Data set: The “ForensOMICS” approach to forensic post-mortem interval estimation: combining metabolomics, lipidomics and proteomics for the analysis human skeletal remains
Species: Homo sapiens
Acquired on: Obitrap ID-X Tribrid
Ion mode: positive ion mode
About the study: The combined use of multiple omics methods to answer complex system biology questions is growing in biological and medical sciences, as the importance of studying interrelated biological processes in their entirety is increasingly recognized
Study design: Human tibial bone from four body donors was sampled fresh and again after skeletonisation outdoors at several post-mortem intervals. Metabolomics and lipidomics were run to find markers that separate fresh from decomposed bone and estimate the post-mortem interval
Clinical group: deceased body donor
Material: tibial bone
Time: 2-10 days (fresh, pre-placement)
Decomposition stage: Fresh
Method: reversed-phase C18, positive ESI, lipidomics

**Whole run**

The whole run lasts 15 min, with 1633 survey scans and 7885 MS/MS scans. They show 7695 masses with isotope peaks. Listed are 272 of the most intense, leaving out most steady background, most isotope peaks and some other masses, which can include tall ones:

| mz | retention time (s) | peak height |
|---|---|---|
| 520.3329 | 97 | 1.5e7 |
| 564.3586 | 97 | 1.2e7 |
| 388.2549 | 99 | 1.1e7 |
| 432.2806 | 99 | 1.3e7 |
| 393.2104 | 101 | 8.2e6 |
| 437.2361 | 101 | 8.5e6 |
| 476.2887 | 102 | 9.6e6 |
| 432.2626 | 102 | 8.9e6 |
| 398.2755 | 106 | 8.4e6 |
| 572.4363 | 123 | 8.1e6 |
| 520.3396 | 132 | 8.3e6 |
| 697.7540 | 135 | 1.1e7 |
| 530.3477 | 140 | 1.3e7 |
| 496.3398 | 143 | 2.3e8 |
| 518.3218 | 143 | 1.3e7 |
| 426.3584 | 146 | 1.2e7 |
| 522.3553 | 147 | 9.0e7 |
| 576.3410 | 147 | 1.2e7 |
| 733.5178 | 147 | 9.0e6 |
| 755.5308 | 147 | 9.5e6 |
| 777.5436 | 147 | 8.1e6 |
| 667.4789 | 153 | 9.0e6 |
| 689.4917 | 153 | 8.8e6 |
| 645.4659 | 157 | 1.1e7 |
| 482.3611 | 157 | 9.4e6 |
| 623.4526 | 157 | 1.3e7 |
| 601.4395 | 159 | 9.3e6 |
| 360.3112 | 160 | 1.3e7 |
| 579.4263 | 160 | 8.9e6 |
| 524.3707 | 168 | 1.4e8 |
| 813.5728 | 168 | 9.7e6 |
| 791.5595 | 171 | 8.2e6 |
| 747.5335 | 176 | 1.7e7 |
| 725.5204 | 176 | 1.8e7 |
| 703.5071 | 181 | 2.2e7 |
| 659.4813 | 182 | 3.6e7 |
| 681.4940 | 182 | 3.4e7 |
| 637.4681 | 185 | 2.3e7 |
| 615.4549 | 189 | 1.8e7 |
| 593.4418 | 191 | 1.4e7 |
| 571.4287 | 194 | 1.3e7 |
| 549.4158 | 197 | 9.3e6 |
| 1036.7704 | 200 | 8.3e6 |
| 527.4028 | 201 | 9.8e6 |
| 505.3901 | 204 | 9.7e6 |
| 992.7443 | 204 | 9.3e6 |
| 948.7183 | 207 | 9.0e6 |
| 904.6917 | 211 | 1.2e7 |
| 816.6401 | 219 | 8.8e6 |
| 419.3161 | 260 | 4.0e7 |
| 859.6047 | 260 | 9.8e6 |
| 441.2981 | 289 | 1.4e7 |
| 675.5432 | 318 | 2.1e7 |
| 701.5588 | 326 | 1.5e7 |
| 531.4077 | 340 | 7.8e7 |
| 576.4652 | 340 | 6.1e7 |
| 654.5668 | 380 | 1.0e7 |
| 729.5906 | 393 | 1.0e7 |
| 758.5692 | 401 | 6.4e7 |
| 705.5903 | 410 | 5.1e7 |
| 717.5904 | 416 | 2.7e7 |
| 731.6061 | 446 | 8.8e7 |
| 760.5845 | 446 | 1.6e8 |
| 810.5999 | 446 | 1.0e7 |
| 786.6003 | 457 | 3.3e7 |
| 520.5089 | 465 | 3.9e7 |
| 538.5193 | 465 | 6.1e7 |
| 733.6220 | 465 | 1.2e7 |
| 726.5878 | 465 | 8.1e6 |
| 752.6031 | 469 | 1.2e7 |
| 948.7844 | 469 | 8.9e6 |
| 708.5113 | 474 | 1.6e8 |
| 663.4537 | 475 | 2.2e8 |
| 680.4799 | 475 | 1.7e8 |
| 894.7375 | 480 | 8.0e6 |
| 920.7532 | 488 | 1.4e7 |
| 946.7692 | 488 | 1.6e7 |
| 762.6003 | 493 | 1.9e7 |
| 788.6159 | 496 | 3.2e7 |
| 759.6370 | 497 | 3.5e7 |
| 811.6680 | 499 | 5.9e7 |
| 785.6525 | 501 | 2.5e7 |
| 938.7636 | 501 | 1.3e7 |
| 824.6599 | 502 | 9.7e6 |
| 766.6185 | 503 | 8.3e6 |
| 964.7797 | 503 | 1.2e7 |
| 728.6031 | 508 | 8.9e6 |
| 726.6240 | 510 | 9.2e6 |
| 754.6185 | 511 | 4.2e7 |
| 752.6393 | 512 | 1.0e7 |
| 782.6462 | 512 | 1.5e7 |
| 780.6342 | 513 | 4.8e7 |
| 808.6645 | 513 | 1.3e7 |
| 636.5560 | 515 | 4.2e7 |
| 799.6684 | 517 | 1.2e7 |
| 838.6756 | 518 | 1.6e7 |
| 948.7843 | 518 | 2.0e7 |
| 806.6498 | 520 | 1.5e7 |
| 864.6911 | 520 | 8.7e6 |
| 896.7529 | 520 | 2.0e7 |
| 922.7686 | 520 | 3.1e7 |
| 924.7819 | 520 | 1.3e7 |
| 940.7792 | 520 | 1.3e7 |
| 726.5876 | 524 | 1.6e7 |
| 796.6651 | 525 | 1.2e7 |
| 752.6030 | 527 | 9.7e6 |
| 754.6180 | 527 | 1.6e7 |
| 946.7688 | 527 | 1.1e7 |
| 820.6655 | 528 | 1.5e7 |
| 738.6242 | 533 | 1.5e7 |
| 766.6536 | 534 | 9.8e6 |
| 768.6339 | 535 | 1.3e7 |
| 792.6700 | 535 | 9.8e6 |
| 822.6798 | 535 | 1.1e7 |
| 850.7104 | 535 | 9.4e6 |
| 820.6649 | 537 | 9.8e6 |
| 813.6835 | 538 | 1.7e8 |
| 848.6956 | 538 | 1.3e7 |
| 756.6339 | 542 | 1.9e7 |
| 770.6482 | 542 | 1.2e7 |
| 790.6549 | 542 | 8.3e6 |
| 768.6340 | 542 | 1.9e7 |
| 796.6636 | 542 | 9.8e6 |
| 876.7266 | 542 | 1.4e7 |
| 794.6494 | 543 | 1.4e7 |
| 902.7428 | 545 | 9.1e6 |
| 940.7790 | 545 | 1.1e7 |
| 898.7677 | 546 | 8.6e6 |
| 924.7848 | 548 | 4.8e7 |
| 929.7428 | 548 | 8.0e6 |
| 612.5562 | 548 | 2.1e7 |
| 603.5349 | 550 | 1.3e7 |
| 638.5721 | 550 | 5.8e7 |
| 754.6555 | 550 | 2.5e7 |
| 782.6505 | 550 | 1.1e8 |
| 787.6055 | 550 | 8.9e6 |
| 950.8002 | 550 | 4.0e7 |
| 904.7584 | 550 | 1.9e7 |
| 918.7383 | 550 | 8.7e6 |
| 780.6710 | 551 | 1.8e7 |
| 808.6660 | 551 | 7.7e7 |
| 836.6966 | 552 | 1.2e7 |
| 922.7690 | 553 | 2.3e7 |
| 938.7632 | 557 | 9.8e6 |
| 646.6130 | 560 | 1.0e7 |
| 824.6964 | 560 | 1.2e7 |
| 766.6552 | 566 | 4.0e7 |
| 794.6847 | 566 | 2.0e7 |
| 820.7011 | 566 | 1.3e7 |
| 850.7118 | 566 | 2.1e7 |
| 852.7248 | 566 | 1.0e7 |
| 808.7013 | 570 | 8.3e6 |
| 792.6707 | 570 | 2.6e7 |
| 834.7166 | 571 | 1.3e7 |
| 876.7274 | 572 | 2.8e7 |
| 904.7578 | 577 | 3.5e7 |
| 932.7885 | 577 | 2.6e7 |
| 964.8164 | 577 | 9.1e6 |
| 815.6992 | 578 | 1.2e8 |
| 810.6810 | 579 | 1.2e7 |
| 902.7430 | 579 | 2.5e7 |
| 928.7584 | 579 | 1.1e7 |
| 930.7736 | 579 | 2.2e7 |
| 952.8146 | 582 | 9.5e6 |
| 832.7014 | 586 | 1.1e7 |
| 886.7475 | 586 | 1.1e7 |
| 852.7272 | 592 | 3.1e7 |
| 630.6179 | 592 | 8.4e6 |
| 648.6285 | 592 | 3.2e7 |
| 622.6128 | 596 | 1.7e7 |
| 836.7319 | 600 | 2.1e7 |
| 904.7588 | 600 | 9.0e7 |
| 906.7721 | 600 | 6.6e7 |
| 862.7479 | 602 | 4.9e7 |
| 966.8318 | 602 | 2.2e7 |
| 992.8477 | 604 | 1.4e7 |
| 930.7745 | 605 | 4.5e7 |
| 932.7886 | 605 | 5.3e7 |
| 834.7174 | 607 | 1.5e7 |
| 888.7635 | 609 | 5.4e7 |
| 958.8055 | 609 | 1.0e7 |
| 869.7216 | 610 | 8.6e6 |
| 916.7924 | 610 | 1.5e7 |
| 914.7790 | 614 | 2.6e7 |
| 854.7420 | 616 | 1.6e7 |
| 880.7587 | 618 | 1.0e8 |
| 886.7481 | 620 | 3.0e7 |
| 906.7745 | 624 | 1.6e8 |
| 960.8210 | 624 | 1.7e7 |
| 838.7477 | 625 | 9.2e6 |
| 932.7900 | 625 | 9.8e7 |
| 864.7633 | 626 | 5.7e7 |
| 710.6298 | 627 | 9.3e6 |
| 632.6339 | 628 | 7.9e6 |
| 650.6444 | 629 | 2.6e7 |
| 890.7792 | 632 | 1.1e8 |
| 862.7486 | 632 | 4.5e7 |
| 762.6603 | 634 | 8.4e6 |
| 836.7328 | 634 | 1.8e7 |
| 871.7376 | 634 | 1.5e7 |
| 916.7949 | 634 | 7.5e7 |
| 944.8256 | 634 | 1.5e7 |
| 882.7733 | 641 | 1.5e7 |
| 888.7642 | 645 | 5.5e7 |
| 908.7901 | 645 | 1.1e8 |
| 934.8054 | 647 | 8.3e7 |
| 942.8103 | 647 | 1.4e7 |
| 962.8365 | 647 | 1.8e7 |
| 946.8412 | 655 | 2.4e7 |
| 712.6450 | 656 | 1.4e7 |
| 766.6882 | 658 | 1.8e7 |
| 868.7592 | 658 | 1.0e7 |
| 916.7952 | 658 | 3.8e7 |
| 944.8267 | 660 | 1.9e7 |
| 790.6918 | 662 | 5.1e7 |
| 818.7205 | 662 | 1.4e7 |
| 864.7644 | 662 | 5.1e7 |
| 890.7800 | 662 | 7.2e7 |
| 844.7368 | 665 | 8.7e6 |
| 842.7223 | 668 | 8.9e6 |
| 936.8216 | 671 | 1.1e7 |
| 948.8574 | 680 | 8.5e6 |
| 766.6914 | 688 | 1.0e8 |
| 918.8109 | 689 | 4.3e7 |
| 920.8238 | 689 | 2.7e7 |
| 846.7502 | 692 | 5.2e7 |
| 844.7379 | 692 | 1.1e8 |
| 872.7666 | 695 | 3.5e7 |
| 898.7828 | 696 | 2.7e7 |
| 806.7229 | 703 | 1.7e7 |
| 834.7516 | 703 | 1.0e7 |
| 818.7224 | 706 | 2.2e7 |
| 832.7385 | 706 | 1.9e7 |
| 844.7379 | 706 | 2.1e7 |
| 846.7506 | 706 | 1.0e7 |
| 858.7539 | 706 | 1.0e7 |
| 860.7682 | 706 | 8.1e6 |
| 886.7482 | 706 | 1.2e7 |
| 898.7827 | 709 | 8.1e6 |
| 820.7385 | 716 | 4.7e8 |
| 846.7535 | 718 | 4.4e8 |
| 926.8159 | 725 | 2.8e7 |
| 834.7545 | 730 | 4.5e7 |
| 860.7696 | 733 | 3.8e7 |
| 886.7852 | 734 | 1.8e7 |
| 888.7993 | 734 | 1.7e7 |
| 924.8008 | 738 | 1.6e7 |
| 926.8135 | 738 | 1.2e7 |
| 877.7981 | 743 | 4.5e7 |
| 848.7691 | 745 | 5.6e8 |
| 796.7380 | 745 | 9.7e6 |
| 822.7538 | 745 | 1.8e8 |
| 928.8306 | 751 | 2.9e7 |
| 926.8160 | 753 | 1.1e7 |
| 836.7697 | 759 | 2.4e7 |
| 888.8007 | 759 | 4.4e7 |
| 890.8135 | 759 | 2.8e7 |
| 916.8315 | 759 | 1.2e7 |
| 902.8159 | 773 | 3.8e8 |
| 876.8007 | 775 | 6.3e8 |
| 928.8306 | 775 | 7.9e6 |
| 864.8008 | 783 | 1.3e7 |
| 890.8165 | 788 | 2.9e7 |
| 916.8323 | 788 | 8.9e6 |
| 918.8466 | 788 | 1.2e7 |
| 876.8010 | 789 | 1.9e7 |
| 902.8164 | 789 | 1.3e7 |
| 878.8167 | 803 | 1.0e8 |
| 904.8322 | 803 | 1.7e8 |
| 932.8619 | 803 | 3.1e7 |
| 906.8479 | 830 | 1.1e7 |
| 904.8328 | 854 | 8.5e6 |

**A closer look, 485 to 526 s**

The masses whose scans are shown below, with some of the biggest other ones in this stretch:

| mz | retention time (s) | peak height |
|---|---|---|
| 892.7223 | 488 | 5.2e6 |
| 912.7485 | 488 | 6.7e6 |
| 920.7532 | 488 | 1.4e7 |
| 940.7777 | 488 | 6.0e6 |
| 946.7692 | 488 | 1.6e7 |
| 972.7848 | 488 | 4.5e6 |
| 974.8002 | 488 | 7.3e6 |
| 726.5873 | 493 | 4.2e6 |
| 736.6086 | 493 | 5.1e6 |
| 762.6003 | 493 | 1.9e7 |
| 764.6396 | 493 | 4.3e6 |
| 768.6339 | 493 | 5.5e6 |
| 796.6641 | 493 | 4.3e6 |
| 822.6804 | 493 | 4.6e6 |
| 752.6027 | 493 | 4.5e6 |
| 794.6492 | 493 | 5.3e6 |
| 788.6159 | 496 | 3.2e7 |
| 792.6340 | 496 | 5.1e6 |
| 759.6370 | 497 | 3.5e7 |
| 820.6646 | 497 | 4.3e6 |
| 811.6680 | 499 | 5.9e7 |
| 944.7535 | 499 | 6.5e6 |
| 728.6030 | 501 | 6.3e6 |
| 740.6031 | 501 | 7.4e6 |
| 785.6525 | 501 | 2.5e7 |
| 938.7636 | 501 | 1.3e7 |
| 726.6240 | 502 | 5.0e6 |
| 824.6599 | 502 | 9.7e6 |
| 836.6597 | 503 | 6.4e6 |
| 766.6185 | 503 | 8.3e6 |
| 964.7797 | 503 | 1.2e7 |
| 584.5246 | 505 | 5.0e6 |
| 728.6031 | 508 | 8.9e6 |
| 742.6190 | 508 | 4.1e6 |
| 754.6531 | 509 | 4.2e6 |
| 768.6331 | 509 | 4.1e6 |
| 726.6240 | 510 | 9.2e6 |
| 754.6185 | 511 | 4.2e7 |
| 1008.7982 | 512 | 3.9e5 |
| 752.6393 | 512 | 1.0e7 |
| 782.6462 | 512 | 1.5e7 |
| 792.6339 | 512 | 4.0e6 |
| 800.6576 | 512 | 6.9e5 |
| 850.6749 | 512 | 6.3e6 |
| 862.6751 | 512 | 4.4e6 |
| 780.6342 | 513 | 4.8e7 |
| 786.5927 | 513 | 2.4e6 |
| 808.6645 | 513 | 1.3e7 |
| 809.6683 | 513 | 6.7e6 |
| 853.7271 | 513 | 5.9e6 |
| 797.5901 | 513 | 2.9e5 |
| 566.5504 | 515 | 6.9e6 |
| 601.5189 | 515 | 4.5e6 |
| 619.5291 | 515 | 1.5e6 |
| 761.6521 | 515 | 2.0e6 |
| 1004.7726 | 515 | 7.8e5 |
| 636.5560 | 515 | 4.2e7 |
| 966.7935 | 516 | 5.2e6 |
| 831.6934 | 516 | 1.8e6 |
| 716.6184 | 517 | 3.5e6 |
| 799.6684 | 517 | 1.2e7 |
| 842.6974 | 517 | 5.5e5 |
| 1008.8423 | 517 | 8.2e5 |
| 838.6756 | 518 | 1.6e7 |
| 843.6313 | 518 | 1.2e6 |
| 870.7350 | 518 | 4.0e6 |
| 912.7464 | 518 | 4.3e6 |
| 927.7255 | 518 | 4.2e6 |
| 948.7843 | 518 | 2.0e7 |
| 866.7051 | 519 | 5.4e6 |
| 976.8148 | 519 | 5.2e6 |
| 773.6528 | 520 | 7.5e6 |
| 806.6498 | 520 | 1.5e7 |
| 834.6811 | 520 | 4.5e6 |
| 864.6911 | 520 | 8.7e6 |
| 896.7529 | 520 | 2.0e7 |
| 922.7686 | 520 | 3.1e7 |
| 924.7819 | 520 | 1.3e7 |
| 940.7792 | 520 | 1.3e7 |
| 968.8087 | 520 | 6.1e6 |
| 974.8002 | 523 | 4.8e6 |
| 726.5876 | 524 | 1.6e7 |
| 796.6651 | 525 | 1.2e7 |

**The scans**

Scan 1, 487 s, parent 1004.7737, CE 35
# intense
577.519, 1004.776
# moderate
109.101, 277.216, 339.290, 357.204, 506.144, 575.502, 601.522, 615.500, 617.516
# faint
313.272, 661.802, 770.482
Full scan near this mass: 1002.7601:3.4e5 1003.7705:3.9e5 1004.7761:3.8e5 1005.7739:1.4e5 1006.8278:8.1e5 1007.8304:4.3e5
Low-mass fragments fit 109.101 C8H13+.

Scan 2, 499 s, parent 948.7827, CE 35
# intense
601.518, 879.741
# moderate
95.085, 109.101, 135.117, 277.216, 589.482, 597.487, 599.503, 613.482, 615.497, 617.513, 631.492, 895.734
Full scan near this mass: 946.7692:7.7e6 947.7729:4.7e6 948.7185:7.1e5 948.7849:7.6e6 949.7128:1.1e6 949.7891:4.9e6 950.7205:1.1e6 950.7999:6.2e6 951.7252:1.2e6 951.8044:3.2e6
Best ion formula, uncertain: C57H106NO9+. Estimated probability 0.69.
Peak formulas, by exact mass:
m/z 95.085 C7H11+
m/z 109.101 C8H13+
m/z 135.117 C10H15+
m/z 277.216 C18H29O2+
m/z 589.482 C37H65O5+
m/z 599.503 C39H67O4+
m/z 601.518 C39H69O4+
m/z 615.497 C39H67O5+
m/z 617.513 C39H69O5+
m/z 631.492 C39H67O6+
m/z 895.734 C57H99O7+ (2 H2O + NH3 lost)

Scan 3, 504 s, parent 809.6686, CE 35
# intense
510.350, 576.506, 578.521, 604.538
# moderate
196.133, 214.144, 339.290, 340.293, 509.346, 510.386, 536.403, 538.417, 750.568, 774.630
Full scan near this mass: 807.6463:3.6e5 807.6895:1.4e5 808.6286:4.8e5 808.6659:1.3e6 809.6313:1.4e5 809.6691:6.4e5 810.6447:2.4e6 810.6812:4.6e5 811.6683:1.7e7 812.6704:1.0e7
Best ion formula, uncertain: C48H90NO8+. The selected precursor is its M+1 isotope peak.

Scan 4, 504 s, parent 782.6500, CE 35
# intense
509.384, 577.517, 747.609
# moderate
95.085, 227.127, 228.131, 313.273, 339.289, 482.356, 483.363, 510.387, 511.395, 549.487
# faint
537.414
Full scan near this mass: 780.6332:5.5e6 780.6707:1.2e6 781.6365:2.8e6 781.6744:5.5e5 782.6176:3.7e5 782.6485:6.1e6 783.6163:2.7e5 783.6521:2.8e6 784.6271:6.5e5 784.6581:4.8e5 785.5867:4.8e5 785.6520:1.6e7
Best ion formula, uncertain: C46H88NO8+.
Peak formulas, by exact mass:
m/z 95.085 C7H11+
m/z 227.127 C12H19O4+
m/z 313.273 C19H37O3+
m/z 339.289 C21H39O3+
m/z 509.384 C30H53O6+
m/z 537.414 C32H57O6+
m/z 549.487 C35H65O4+
m/z 577.517 C37H69O4+
m/z 747.609 C46H83O7+ (H2O + NH3 lost)

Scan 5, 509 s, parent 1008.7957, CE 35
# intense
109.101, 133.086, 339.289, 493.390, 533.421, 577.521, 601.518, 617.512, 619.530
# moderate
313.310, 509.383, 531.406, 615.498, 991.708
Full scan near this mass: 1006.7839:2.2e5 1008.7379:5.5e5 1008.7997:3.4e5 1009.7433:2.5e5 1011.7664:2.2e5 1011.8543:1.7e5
Low-mass fragments fit 133.086 C6H13O3+, 109.101 C8H13+. Possible markers: 133.086 (polyethylene glycol unit). The spectrum may be mixed.

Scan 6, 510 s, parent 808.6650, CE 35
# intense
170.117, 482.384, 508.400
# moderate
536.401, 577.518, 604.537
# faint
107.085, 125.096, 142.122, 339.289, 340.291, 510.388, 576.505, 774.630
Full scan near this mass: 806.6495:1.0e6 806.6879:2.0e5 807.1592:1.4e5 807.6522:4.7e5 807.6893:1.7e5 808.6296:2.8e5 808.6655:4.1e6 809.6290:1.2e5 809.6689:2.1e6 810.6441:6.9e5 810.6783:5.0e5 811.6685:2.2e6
Best ion formula, uncertain: C48H90NO8+. Estimated probability 0.55.
Peak formulas, by exact mass:
m/z 107.085 C8H11+
m/z 125.096 C8H13O+
m/z 142.122 C8H16NO+
m/z 170.117 C9H16NO2+
m/z 339.289 C21H39O3+
m/z 482.384 C28H52NO5+
m/z 508.400 C30H54NO5+
m/z 577.518 C37H69O4+

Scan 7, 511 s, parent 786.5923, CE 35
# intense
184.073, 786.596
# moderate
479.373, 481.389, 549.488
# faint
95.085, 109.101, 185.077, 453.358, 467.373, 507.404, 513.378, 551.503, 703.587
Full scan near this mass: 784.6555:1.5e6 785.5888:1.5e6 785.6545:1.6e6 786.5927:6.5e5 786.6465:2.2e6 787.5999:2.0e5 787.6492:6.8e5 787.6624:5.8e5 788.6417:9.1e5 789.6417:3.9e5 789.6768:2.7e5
Low-mass fragments fit 109.101 C8H13+, 95.085 C7H11+. The spectrum may be mixed.

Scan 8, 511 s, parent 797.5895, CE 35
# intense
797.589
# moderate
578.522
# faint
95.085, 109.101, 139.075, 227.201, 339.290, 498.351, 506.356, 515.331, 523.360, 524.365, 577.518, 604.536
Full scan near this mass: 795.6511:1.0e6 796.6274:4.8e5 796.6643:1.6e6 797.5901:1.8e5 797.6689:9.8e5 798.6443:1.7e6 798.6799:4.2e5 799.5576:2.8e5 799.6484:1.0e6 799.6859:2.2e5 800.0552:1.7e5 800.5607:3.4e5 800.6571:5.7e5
Low-mass fragments fit 109.101 C8H13+, 95.085 C7H11+. The spectrum may be mixed.

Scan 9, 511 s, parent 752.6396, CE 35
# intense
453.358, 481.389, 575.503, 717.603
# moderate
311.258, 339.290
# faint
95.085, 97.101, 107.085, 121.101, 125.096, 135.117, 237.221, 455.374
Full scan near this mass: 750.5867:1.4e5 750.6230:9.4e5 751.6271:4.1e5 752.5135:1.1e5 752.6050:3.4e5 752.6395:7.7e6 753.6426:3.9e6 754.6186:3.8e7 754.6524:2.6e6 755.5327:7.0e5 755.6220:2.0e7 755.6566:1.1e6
Composition C45H86NO7+; not identified further. Estimated probability 0.96.
Peak formulas, by exact mass:
m/z 95.085 C7H11+
m/z 97.101 C7H13+
m/z 107.085 C8H11+
m/z 121.101 C9H13+
m/z 125.096 C8H13O+
m/z 135.117 C10H15+
m/z 237.221 C16H29O+
m/z 311.258 C19H35O3+
m/z 339.290 C21H39O3+
m/z 453.358 C27H49O5+
m/z 455.374 C27H51O5+
m/z 481.389 C29H53O5+
m/z 575.503 C37H67O4+ (C8H19NO3 lost)
m/z 717.603 C45H81O6+ (H2O + NH3 lost)

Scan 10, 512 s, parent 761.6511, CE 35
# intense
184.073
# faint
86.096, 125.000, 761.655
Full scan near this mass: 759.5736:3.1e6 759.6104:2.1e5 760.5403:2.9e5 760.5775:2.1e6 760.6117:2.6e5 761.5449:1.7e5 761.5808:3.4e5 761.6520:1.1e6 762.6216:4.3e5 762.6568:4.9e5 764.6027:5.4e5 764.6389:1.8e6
[M+H]+ of SM 38:0;O2, C43H89N2O6P (rule-based lipid annotation). Sum composition; the individual chains are not resolved.
Peak formulas, by exact mass:
m/z 86.096 C5H12N+
m/z 125.000 C2H6O4P+
m/z 184.073 C5H15NO4P+
m/z 761.655 C43H90N2O6P+ precursor

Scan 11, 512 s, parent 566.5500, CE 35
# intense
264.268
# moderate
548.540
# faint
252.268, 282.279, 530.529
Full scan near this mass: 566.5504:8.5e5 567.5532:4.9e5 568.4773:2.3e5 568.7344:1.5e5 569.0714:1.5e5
Fragments are those of a ceramide. Mass fits Cer 18:1;O2/18:0, C36H71NO3, as [M+H]+. Double-bond positions are not determined.
Peak formulas, by exact mass:
m/z 252.268 C17H34N+
m/z 264.268 C18H34N+
m/z 282.279 C18H36NO+
m/z 530.529 C36H68NO+ (2 H2O lost)
m/z 548.540 C36H70NO2+ (H2O lost)

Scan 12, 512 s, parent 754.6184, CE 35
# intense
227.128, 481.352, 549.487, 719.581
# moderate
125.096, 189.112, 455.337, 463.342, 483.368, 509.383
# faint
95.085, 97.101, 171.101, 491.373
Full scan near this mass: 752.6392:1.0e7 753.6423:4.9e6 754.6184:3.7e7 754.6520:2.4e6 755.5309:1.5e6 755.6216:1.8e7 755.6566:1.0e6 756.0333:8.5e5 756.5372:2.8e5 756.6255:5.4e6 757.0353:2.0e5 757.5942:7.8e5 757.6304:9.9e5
Best ion formula, uncertain: C44H84NO8+.
Peak formulas, by exact mass:
m/z 95.085 C7H11+
m/z 97.101 C7H13+
m/z 125.096 C8H13O+
m/z 171.101 C9H15O3+
m/z 189.112 C9H17O4+
m/z 227.128 C12H19O4+
m/z 455.337 C26H47O6+
m/z 481.352 C28H49O6+
m/z 483.368 C28H51O6+
m/z 509.383 C30H53O6+
m/z 549.487 C35H65O4+
m/z 719.581 C44H79O7+ (H2O + NH3 lost)

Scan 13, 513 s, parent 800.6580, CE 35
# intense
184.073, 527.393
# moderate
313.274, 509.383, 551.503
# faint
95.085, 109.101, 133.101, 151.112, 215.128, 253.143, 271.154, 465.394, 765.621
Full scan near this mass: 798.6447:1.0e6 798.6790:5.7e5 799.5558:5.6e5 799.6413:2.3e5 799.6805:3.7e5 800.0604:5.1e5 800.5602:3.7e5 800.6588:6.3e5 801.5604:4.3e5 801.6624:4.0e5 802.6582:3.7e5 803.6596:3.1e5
Low-mass fragments fit 151.112 C10H15O+, 133.101 C10H13+, 109.101 C8H13+, 95.085 C7H11+. The spectrum may be mixed.

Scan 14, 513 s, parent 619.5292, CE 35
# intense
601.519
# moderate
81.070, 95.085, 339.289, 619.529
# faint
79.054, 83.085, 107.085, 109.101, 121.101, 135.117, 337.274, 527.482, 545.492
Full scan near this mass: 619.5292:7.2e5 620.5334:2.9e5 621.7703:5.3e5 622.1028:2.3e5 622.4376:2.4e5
Composition C39H71O5+; not identified further. Estimated probability 0.96.
Peak formulas, by exact mass:
m/z 79.054 C6H7+
m/z 81.070 C6H9+
m/z 83.085 C6H11+
m/z 95.085 C7H11+
m/z 107.085 C8H11+
m/z 109.101 C8H13+
m/z 121.101 C9H13+
m/z 135.117 C10H15+
m/z 337.274 C21H37O3+
m/z 339.289 C21H39O3+
m/z 527.482 C36H63O2+ (C3H8O3 lost)
m/z 545.492 C36H65O3+ (C3H6O2 lost)
m/z 601.519 C39H69O4+ (H2O lost)
m/z 619.529 C39H71O5+ precursor

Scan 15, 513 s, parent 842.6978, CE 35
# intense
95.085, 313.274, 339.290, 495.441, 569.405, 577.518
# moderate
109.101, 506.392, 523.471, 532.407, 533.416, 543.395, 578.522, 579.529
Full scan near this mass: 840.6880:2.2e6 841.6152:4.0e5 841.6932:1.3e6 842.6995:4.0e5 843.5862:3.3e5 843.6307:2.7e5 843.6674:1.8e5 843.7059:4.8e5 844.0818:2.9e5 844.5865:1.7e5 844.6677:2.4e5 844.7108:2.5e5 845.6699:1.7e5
Low-mass fragments fit 109.101 C8H13+, 95.085 C7H11+.

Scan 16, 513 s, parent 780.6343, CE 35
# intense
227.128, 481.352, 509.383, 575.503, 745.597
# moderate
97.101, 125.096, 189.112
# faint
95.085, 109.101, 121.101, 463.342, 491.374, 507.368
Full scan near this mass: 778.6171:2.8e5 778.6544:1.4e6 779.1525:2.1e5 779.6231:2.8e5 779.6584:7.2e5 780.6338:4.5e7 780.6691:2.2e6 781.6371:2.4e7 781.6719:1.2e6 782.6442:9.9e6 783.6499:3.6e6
Best ion formula, uncertain: C46H86NO8+.
Peak formulas, by exact mass:
m/z 95.085 C7H11+
m/z 97.101 C7H13+
m/z 109.101 C8H13+
m/z 121.101 C9H13+
m/z 125.096 C8H13O+
m/z 189.112 C9H17O4+
m/z 227.128 C12H19O4+
m/z 463.342 C28H47O5+
m/z 481.352 C28H49O6+
m/z 491.374 C30H51O5+
m/z 507.368 C30H51O6+
m/z 509.383 C30H53O6+
m/z 575.503 C37H67O4+
m/z 745.597 C46H81O7+ (H2O + NH3 lost)

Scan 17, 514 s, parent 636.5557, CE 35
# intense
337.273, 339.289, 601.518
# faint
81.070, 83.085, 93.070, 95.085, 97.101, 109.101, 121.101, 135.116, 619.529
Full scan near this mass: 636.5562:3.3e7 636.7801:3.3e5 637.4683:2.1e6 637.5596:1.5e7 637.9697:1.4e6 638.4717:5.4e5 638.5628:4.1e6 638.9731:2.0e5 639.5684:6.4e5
Appears at about the same time as scan 14, and the two masses fit one molecule, C39H70O5, as [M+H]+ there and [M+NH4]+ here. Fragments are those of a diacylglycerol. Mass fits DG 18:1_18:2, C39H70O5, as [M+NH4]+.
Peak formulas, by exact mass:
m/z 81.070 C6H9+
m/z 83.085 C6H11+
m/z 93.070 C7H9+
m/z 95.085 C7H11+
m/z 97.101 C7H13+
m/z 109.101 C8H13+
m/z 121.101 C9H13+
m/z 135.116 C10H15+
m/z 337.273 C21H37O3+
m/z 339.289 C21H39O3+
m/z 601.518 C39H69O4+ (H2O + NH3 lost)
m/z 619.529 C39H71O5+ (NH3 lost)

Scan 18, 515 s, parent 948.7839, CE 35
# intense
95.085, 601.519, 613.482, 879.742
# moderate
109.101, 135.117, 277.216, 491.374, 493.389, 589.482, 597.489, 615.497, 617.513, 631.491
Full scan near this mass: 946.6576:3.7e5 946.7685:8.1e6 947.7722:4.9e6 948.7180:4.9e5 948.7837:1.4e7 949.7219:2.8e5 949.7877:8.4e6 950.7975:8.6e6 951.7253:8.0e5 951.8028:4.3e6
Best ion formula, uncertain: C57H106NO9+. Estimated probability 0.69.
Peak formulas, by exact mass:
m/z 95.085 C7H11+
m/z 109.101 C8H13+
m/z 135.117 C10H15+
m/z 277.216 C18H29O2+
m/z 491.374 C30H51O5+
m/z 493.389 C30H53O5+
m/z 589.482 C37H65O5+
m/z 601.519 C39H69O4+
m/z 615.497 C39H67O5+
m/z 617.513 C39H69O5+
m/z 631.491 C39H67O6+

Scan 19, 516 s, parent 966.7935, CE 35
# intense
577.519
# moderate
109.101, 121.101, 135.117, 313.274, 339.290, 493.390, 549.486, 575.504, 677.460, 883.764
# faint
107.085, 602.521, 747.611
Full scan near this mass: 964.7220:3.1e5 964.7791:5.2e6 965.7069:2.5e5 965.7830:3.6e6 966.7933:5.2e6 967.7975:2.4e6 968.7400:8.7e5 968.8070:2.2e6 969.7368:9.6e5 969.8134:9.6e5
Low-mass fragments fit 135.117 C10H15+, 121.101 C9H13+, 109.101 C8H13+, 107.085 C8H11+.

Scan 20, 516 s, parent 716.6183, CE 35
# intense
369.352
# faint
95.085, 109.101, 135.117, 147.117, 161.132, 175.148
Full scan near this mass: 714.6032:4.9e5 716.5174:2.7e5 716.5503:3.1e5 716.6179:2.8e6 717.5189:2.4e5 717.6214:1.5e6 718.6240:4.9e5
Ion C45H82NO5+; neutral C45H78O5, RDBE 7; structure open.
Peak formulas, by exact mass:
m/z 95.085 C7H11+
m/z 109.101 C8H13+
m/z 135.117 C10H15+
m/z 147.117 C11H15+
m/z 161.132 C12H17+
m/z 175.148 C13H19+
m/z 369.352 C27H45+

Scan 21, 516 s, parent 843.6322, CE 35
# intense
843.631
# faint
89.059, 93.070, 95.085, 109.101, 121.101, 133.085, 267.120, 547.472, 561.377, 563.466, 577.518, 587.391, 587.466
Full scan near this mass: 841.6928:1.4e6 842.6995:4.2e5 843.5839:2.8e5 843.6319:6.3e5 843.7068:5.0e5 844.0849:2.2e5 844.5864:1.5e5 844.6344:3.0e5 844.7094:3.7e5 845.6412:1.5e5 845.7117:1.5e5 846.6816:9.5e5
Best ion formula, uncertain: C49H88NaO9+. The spectrum may be mixed.
Peak formulas, by exact mass:
m/z 93.070 C7H9+
m/z 95.085 C7H11+
m/z 109.101 C8H13+
m/z 121.101 C9H13+
m/z 267.120 C12H20NaO5+
m/z 547.472 C35H63O4+
m/z 577.518 C37H69O4+
m/z 587.391 C33H56NaO7+
m/z 587.466 C37H63O5+
m/z 843.631 C49H88NaO9+ precursor

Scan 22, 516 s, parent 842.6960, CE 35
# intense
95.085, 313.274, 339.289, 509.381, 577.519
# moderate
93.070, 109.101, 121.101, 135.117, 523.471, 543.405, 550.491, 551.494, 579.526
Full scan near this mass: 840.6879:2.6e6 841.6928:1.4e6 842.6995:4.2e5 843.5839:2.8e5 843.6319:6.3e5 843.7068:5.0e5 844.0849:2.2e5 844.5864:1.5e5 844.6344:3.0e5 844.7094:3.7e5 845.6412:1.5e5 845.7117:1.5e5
Low-mass fragments fit 135.117 C10H15+, 121.101 C9H13+, 109.101 C8H13+, 95.085 C7H11+, 93.070 C7H9+.

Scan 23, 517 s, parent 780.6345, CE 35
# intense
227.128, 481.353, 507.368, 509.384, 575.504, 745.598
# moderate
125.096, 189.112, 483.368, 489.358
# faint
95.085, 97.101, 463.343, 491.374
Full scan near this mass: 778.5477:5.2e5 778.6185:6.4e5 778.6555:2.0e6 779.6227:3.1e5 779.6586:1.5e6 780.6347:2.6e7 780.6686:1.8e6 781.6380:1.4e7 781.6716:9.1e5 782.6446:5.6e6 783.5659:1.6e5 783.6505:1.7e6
Best ion formula, uncertain: C46H86NO8+.
Peak formulas, by exact mass:
m/z 95.085 C7H11+
m/z 97.101 C7H13+
m/z 125.096 C8H13O+
m/z 189.112 C9H17O4+
m/z 227.128 C12H19O4+
m/z 463.343 C28H47O5+
m/z 481.353 C28H49O6+
m/z 483.368 C28H51O6+
m/z 491.374 C30H51O5+
m/z 507.368 C30H51O6+
m/z 509.384 C30H53O6+
m/z 575.504 C37H67O4+
m/z 745.598 C46H81O7+ (H2O + NH3 lost)

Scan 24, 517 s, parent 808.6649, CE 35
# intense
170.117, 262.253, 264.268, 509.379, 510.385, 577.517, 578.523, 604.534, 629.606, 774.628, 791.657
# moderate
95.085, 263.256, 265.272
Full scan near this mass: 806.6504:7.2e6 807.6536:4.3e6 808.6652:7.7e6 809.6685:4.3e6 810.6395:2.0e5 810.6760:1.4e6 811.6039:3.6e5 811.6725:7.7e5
Level 3: HexCer 42:3;O2 | C48H89NO8 | [M+H]+.
Peak formulas, by exact mass:
m/z 95.085 C7H11+
m/z 170.117 C9H16NO2+
m/z 262.253 C18H32N+
m/z 264.268 C18H34N+
m/z 577.517 C37H69O4+
m/z 629.606 C39H81O5+ (C9H9NO3 lost)

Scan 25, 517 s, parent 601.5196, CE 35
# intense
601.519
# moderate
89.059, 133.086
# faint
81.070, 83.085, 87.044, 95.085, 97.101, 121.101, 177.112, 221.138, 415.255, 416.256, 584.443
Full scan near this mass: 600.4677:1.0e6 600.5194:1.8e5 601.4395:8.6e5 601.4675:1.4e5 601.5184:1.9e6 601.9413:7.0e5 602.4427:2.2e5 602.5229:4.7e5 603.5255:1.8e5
Comes out with scan 17, and the two masses fit one molecule, C39H70O5, as [M+NH4]+ there and [M+H-H2O]+ here. The ion is then C39H69O4+.
Peak formulas, by exact mass:
m/z 81.070 C6H9+
m/z 83.085 C6H11+
m/z 87.044 C4H7O2+
m/z 95.085 C7H11+
m/z 97.101 C7H13+
m/z 121.101 C9H13+
m/z 601.519 C39H69O4+ precursor

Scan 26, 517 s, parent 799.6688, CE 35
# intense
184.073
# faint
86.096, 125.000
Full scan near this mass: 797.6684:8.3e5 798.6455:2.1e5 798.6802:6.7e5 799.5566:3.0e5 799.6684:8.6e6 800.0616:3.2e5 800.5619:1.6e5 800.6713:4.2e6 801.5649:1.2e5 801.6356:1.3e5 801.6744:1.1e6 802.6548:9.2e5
Lipid SM 41:2;O2 (C46H91N2O6P, [M+H]+); chains and positions are not fixed. Estimated probability 0.97.
Peak formulas, by exact mass:
m/z 86.096 C5H12N+
m/z 125.000 C2H6O4P+
m/z 184.073 C5H15NO4P+

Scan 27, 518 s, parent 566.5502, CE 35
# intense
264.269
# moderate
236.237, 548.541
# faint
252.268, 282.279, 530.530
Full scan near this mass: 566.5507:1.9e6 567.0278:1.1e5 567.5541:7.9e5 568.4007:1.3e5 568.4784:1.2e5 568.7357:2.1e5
[M+H]+ of Cer 18:1;O2/18:0, C36H71NO3 (rule-based lipid annotation).
Peak formulas, by exact mass:
m/z 236.237 C16H30N+
m/z 252.268 C17H34N+
m/z 264.269 C18H34N+
m/z 282.279 C18H36NO+
m/z 530.530 C36H68NO+ (2 H2O lost)
m/z 548.541 C36H70NO2+ (H2O lost)

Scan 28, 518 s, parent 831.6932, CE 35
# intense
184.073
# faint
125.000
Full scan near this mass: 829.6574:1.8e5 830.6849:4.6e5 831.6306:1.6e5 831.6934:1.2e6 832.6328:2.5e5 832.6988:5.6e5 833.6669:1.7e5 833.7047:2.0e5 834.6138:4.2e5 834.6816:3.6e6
Likely formula C47H95N2O7P ([M+H]+, ion C47H96N2O7P+). Estimated probability 0.83.
Peak formulas, by exact mass:
m/z 125.000 C2H6O4P+
m/z 184.073 C5H15NO4P+

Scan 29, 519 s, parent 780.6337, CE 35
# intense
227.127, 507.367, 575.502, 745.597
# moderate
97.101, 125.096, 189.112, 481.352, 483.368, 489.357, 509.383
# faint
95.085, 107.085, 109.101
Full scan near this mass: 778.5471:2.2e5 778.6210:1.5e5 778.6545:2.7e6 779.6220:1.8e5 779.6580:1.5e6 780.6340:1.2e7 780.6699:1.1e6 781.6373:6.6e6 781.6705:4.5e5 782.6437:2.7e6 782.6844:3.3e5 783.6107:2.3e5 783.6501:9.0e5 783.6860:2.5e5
Best ion formula, uncertain: C46H86NO8+.
Peak formulas, by exact mass:
m/z 95.085 C7H11+
m/z 97.101 C7H13+
m/z 107.085 C8H11+
m/z 109.101 C8H13+
m/z 125.096 C8H13O+
m/z 189.112 C9H17O4+
m/z 227.127 C12H19O4+
m/z 481.352 C28H49O6+
m/z 483.368 C28H51O6+
m/z 507.367 C30H51O6+
m/z 509.383 C30H53O6+
m/z 575.502 C37H67O4+
m/z 745.597 C46H81O7+ (H2O + NH3 lost)

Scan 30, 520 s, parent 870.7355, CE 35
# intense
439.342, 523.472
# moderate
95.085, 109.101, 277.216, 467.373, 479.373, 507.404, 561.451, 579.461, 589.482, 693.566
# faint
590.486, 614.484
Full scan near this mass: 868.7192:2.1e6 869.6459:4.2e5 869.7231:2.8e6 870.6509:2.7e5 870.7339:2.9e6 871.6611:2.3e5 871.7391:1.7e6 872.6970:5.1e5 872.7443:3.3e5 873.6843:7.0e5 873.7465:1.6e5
Low-mass fragments fit 109.101 C8H13+, 95.085 C7H11+.

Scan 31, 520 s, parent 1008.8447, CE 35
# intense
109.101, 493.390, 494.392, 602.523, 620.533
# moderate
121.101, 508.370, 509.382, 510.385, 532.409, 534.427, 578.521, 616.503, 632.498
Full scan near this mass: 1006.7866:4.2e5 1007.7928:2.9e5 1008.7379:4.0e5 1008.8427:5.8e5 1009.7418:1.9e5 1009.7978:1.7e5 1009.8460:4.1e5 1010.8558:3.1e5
Low-mass fragments fit 121.101 C9H13+, 109.101 C8H13+.

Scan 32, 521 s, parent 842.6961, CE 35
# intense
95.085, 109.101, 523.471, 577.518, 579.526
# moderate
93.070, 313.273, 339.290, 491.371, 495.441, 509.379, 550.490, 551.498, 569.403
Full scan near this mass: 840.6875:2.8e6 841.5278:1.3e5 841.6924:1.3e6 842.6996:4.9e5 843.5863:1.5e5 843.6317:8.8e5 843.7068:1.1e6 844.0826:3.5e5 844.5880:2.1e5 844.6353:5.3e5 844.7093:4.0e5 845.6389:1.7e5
Low-mass fragments fit 109.101 C8H13+, 95.085 C7H11+, 93.070 C7H9+.

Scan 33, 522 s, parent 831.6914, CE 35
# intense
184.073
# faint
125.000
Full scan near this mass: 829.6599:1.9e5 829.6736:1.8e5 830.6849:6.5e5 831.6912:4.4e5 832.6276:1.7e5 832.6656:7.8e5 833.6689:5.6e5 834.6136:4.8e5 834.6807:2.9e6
Likely formula C47H95N2O7P ([M+H]+, ion C47H96N2O7P+). A better scan would help confirm this. Estimated probability 0.72.
Peak formulas, by exact mass:
m/z 125.000 C2H6O4P+
m/z 184.073 C5H15NO4P+

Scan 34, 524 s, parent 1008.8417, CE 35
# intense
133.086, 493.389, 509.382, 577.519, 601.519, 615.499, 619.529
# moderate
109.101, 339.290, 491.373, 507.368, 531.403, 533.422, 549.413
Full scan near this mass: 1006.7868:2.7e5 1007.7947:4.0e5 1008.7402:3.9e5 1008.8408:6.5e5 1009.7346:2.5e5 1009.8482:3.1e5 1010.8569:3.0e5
Low-mass fragments fit 133.086 C6H13O3+, 109.101 C8H13+. Possible markers: 133.086 (polyethylene glycol unit).

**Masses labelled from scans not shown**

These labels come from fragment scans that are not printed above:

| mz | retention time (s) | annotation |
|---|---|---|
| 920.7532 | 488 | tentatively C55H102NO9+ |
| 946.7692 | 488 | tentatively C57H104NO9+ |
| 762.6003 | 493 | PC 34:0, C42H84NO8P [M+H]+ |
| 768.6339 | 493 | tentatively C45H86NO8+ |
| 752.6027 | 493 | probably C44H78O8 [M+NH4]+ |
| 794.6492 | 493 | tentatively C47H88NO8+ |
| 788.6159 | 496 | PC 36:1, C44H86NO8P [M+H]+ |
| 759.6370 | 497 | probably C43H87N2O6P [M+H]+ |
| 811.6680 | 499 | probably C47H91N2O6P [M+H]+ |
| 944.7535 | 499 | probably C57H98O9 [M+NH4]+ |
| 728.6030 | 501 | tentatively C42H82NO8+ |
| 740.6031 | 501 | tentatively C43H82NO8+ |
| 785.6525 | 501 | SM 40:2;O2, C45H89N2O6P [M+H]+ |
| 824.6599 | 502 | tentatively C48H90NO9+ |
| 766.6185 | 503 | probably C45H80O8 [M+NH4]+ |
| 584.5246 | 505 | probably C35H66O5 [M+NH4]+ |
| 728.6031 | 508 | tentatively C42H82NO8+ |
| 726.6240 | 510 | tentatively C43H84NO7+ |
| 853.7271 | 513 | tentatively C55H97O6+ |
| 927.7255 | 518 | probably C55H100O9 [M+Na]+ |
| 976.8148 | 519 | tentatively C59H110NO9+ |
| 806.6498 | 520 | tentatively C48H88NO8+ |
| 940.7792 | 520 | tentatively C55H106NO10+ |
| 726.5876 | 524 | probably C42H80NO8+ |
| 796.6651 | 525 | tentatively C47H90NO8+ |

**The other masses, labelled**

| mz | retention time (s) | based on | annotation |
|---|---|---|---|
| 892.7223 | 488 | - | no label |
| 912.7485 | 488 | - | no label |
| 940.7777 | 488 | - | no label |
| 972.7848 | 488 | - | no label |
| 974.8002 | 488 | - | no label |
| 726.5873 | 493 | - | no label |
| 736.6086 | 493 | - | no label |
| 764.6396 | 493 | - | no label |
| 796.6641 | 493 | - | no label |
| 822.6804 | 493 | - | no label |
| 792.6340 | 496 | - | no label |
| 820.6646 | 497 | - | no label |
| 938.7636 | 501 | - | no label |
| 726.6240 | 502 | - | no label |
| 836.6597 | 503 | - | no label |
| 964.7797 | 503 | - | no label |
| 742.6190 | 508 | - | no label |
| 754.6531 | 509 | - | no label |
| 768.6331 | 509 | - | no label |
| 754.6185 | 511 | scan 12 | tentatively C44H84NO8+ |
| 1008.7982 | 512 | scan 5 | no label |
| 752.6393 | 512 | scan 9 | C45H86NO7+ |
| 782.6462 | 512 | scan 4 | tentatively C46H88NO8+ |
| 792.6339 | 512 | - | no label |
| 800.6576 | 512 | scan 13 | no label |
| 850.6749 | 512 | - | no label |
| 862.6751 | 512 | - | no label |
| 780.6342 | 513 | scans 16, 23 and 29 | tentatively C46H86NO8+ |
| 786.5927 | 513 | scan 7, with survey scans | probably an isotope peak of 785.5894 |
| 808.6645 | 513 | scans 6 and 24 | HexCer 42:3;O2, C48H89NO8 [M+H]+ |
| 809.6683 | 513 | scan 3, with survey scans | probably an isotope peak of 808.6645 |
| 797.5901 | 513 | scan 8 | no label |
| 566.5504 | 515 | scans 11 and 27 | Cer 18:1;O2/18:0, C36H71NO3 [M+H]+ |
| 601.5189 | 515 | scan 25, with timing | probably [M+H-H2O]+ of the molecule that gives 636.5560 (DG 18:1_18:2) |
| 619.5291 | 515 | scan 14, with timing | probably [M+H]+ of the molecule that gives 636.5560 (DG 18:1_18:2) |
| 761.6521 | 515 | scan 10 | SM 38:0;O2, C43H89N2O6P [M+H]+ |
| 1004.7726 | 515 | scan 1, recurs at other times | no label (perhaps background, or a peak's tail) |
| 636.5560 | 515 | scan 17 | DG 18:1_18:2, C39H70O5 [M+NH4]+ |
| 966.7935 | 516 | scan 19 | no label |
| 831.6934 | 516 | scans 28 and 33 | probably C47H95N2O7P [M+H]+ |
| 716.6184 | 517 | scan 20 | C45H82NO5+ |
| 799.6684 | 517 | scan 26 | SM 41:2;O2, C46H91N2O6P [M+H]+ |
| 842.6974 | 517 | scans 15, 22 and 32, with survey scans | probably an isotope peak of 838.6756 |
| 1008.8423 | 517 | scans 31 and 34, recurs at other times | no label (perhaps background, or a peak's tail) |
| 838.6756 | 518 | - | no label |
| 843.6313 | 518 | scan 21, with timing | tentatively C49H88NaO9+ (the spectrum may be mixed), though it may just be [M+2Na-H]+ of the molecule that gives 799.6684 (SM 41:2;O2) |
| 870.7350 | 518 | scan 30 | no label |
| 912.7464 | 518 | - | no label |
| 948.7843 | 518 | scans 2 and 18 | tentatively C57H106NO9+ |
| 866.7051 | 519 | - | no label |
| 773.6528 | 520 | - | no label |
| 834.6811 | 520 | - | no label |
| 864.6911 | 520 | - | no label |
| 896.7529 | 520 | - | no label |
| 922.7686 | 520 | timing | probably [M+NH4]+ of the molecule that gives 927.7255 (C55H100O9) |
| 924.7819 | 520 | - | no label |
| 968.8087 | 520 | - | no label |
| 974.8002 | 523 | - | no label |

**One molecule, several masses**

- At 515 s, 3 masses probably come from one molecule, DG 18:1_18:2 (C39H70O5): 636.5560 [M+NH4]+, 619.5291 [M+H]+ and 601.5189 [M+H-H2O]+.
- At 518 s, 2 masses probably come from one molecule, C55H100O9: 927.7255 [M+Na]+ and 922.7686 [M+NH4]+.